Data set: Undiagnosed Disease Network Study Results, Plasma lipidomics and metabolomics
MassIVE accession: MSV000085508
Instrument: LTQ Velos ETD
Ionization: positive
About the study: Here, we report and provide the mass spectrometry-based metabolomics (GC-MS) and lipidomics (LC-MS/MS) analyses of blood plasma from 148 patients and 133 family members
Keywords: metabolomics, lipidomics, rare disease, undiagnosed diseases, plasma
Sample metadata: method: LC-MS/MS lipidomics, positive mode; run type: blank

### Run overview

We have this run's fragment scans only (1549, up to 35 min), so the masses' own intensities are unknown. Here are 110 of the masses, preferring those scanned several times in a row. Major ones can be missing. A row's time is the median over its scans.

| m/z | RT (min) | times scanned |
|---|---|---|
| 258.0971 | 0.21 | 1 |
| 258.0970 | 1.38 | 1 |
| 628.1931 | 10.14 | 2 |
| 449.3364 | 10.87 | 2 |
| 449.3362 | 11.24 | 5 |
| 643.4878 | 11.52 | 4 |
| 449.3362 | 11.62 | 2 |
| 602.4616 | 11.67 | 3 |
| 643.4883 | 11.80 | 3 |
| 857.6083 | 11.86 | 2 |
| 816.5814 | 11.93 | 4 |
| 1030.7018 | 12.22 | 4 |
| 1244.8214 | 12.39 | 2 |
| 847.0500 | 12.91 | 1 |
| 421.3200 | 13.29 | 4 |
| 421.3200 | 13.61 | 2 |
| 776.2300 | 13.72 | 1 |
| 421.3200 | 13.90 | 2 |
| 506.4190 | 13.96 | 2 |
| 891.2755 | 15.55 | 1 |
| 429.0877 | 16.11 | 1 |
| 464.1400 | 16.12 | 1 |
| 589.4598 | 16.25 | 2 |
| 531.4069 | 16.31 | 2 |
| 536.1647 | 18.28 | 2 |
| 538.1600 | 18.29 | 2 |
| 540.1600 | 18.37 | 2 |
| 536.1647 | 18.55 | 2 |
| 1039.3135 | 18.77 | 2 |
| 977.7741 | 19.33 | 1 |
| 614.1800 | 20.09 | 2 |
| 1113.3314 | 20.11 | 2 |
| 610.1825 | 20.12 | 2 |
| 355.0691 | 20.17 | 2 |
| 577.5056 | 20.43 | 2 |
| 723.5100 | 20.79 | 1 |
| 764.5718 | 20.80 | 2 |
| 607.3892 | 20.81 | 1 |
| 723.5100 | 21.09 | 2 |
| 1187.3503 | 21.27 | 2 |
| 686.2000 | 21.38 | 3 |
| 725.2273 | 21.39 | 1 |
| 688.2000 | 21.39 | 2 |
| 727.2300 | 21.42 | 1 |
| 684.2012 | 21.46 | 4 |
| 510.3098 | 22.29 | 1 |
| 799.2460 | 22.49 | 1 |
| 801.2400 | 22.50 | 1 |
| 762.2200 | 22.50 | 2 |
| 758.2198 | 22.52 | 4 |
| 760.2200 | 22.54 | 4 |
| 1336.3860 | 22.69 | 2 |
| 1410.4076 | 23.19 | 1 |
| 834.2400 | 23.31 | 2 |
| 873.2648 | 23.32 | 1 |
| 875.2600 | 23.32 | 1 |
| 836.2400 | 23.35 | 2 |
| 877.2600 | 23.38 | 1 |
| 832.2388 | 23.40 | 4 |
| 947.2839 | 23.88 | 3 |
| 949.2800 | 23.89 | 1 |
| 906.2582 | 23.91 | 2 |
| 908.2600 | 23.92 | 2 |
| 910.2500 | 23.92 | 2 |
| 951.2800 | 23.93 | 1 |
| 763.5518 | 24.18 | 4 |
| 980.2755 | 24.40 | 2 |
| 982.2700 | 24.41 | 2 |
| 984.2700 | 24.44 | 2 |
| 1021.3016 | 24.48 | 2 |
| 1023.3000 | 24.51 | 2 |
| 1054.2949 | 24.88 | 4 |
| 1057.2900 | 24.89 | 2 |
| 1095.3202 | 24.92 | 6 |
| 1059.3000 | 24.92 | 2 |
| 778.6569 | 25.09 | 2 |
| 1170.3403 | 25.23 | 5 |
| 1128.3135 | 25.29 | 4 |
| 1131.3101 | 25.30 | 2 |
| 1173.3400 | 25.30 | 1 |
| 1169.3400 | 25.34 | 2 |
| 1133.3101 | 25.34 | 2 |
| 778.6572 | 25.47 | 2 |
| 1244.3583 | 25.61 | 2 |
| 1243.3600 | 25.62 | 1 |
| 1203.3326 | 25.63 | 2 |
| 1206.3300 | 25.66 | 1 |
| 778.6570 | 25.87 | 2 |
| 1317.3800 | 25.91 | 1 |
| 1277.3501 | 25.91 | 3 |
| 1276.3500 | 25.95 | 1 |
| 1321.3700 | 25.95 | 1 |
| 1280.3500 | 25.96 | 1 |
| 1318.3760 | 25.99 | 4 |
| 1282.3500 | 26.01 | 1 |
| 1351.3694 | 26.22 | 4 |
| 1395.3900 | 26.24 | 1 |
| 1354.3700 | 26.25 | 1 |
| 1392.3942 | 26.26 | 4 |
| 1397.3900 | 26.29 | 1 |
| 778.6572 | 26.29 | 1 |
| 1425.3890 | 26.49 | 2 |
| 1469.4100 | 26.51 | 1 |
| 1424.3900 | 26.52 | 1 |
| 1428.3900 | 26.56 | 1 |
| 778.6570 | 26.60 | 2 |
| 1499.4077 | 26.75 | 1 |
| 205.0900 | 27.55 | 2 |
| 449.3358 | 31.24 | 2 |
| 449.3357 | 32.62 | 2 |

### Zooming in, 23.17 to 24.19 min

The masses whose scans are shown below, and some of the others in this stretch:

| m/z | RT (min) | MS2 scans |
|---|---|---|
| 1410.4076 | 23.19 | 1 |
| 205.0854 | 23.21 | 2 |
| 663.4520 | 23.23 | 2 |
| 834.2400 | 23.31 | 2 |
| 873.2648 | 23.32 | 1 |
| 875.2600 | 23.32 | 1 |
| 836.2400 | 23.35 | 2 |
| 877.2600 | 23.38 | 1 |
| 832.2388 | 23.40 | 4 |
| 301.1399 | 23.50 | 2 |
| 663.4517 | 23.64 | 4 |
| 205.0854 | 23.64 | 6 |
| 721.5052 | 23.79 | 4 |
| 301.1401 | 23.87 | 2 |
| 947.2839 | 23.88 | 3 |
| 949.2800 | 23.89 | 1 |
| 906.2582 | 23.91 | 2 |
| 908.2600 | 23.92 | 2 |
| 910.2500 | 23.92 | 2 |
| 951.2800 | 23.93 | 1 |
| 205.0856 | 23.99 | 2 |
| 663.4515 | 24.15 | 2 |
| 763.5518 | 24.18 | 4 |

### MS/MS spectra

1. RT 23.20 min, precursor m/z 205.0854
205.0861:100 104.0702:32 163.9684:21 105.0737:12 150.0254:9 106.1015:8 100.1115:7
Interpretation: Low-mass fragments fit 100.1115 C6H14N+. No confident formula. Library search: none.

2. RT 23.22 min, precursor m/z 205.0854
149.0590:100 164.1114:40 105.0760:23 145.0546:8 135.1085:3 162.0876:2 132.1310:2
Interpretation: Tentative composition C12H13O3+. Confidence 0.59.
Fragment ions: 149.0590 C9H9O2+ (loss of C3H4O)

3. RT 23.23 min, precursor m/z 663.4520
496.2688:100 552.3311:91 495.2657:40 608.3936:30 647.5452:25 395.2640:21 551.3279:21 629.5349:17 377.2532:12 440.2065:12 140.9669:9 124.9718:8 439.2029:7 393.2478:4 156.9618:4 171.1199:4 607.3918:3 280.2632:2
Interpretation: Likely Tris(2,4-di-tert-butylphenyl)phosphate, CC(C)(C)c1ccc(OP(=O)(Oc2ccc(C(C)(C)C)cc2C(C)(C)C)Oc2ccc(C(C)(C)C)cc2C(C)(C)C)c(C(C)(C)C)c1 (C42H63O4P, [M+H]+).

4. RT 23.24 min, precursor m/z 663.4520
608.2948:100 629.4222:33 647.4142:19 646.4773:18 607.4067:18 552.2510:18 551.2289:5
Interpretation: Composition C42H64O4P+; not identified further. A better scan would help confirm this. Much of the strong signal is not assigned to this ion.

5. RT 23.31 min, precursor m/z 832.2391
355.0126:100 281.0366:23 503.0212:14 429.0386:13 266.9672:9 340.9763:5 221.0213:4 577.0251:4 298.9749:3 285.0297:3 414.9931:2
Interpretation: Reads as siloxane background ion. A better scan would help confirm this. Confidence 0.93.

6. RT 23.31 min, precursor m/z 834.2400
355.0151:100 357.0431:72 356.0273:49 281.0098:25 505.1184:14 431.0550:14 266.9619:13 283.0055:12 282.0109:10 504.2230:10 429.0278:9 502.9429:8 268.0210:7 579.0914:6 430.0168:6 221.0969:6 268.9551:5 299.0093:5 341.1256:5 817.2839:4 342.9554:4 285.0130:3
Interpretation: Reads as siloxane background ion. A better scan would help confirm this. Confidence 0.93.

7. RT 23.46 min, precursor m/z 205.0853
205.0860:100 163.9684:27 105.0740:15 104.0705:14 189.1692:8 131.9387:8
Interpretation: Tentative composition C12H13O3+. A better scan would help confirm this.

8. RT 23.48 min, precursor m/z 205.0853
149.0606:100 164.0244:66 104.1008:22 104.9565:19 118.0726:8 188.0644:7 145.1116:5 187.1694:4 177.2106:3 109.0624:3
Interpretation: Tentative composition C12H13O3+. A better scan would help confirm this. Much of the strong signal is not assigned to this ion.

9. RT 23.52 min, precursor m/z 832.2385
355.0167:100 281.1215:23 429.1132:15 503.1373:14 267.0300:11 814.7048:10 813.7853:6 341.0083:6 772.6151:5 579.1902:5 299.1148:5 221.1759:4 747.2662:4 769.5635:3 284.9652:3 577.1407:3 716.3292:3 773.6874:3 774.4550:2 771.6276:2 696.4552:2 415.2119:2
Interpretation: Reads as siloxane background ion. A better scan would help confirm this. Confidence 0.93.

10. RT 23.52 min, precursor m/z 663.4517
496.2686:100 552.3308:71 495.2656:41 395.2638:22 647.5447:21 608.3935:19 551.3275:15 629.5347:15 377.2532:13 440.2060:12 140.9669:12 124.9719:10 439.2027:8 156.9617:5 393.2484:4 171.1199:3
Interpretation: Tentative composition C42H64O4P+. Much of the strong signal is not assigned to this ion.

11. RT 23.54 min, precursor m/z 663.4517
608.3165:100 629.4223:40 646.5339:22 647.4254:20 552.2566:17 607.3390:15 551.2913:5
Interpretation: Composition C42H64O4P+; not identified further. A better scan would help confirm this. Much of the strong signal is not assigned to this ion.

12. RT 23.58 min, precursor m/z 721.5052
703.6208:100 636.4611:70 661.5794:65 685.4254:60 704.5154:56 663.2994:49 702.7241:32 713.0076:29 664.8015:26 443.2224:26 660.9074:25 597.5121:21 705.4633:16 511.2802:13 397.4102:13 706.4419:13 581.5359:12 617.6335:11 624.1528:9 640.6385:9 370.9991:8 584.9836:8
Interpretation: Tentative composition C38H74O10P+. A better scan would help confirm this.

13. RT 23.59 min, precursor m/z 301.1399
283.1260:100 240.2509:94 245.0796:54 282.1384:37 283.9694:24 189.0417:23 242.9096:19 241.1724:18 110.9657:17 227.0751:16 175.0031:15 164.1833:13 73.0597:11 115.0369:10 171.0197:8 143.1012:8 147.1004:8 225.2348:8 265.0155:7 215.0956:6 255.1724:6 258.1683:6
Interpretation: Composition C16H22NaO4+; not identified further. This ion alone may not settle the call.

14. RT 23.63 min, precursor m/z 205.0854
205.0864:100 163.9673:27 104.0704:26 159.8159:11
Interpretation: Composition C12H13O3+; not identified further. A better scan would help confirm this.

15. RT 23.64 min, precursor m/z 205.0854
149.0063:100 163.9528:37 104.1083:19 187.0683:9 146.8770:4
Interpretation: Tentative composition C12H13O3+. A better scan would help confirm this. Much of the strong signal is not assigned to this ion.

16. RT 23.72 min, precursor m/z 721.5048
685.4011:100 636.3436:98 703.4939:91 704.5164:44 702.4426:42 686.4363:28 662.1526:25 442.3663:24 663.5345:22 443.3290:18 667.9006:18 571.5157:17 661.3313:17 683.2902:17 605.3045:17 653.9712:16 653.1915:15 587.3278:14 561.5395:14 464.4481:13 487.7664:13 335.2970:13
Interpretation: Tentative composition C38H74O10P+. A better scan would help confirm this.

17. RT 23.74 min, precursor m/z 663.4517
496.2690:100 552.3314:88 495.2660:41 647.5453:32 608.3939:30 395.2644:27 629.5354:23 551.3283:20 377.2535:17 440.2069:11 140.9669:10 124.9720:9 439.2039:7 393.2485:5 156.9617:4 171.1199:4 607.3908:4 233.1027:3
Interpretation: Tentative composition C42H64O4P+.

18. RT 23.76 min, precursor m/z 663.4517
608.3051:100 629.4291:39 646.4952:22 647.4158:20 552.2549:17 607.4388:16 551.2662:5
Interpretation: Tentative composition C42H64O4P+. A better scan would help confirm this. Much of the strong signal is not assigned to this ion.

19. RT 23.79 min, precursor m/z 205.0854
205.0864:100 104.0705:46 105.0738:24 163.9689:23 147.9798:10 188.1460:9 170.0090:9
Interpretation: Tentative composition C12H13O3+. A better scan would help confirm this.

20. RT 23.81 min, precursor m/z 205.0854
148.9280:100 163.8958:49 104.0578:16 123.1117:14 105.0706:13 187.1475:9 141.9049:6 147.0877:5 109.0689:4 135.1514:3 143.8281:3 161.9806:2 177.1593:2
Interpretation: Tentative composition C12H13O3+. A better scan would help confirm this. Much of the strong signal is not assigned to this ion.

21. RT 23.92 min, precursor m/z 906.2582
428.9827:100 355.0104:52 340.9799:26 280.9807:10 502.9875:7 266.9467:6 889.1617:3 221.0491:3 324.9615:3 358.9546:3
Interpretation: Reads as siloxane background ion. A better scan would help confirm this. Confidence 0.93.

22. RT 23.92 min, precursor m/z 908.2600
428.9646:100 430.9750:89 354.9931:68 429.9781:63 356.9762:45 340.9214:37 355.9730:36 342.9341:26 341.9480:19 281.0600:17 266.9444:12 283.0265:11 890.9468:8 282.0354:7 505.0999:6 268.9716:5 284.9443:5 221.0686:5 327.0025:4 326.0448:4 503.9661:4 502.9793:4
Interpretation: Reads as siloxane background ion. A better scan would help confirm this. Confidence 0.93.

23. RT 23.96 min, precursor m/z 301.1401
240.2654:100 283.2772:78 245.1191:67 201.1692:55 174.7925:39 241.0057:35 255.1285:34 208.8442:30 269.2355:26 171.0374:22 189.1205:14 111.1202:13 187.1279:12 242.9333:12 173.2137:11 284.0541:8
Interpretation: Composition C16H22NaO4+; not identified further. This ion alone may not settle the call.

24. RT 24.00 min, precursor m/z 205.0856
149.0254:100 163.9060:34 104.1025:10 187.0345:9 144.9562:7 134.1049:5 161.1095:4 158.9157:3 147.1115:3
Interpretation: Tentative composition C12H13O3+. Much of the strong signal is not assigned to this ion.

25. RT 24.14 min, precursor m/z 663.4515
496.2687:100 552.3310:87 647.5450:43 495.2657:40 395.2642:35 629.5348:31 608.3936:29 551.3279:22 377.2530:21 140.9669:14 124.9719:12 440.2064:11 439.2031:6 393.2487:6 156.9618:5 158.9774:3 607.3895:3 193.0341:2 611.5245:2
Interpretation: Tentative composition C42H64O4P+. Much of the strong signal is not assigned to this ion.

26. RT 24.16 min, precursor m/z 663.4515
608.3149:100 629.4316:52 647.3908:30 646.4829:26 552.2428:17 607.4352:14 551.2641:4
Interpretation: Composition C42H64O4P+; not identified further. A better scan would help confirm this. Much of the strong signal is not assigned to this ion.

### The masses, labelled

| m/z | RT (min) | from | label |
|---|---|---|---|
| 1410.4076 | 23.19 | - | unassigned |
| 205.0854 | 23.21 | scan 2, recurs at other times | tentatively C12H13O3+ (perhaps background, or a peak's tail) |
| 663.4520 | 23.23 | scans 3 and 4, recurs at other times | likely Tris(2,4-di-tert-butylphenyl)phosphate, C42H63O4P [M+H]+, usually a lab contaminant (perhaps background, or a peak's tail) |
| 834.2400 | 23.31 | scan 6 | probably a siloxane background ion |
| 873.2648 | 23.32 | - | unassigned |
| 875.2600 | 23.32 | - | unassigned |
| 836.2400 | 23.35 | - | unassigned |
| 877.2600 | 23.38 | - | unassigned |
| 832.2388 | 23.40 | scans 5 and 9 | probably a siloxane background ion |
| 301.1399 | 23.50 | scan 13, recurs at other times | probably C16H22NaO4+ (perhaps background, or a peak's tail) |
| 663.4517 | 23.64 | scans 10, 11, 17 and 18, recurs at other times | tentatively C42H64O4P+ (the spectrum may be mixed) (perhaps background, or a peak's tail) |
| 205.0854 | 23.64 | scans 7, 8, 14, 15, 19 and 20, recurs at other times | tentatively C12H13O3+ (perhaps background, or a peak's tail) |
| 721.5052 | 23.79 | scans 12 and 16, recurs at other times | tentatively C38H74O10P+ (perhaps background, or a peak's tail) |
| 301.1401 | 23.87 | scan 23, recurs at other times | probably C16H22NaO4+ (perhaps background, or a peak's tail) |
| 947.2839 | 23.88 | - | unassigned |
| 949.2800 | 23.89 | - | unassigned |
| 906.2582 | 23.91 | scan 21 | probably a siloxane background ion |
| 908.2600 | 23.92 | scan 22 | probably a siloxane background ion |
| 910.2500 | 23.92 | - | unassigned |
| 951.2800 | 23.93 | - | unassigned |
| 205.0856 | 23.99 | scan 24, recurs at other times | tentatively C12H13O3+ (the spectrum may be mixed) (perhaps background, or a peak's tail) |
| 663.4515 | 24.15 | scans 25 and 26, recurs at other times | tentatively C42H64O4P+ (the spectrum may be mixed) (perhaps background, or a peak's tail) |
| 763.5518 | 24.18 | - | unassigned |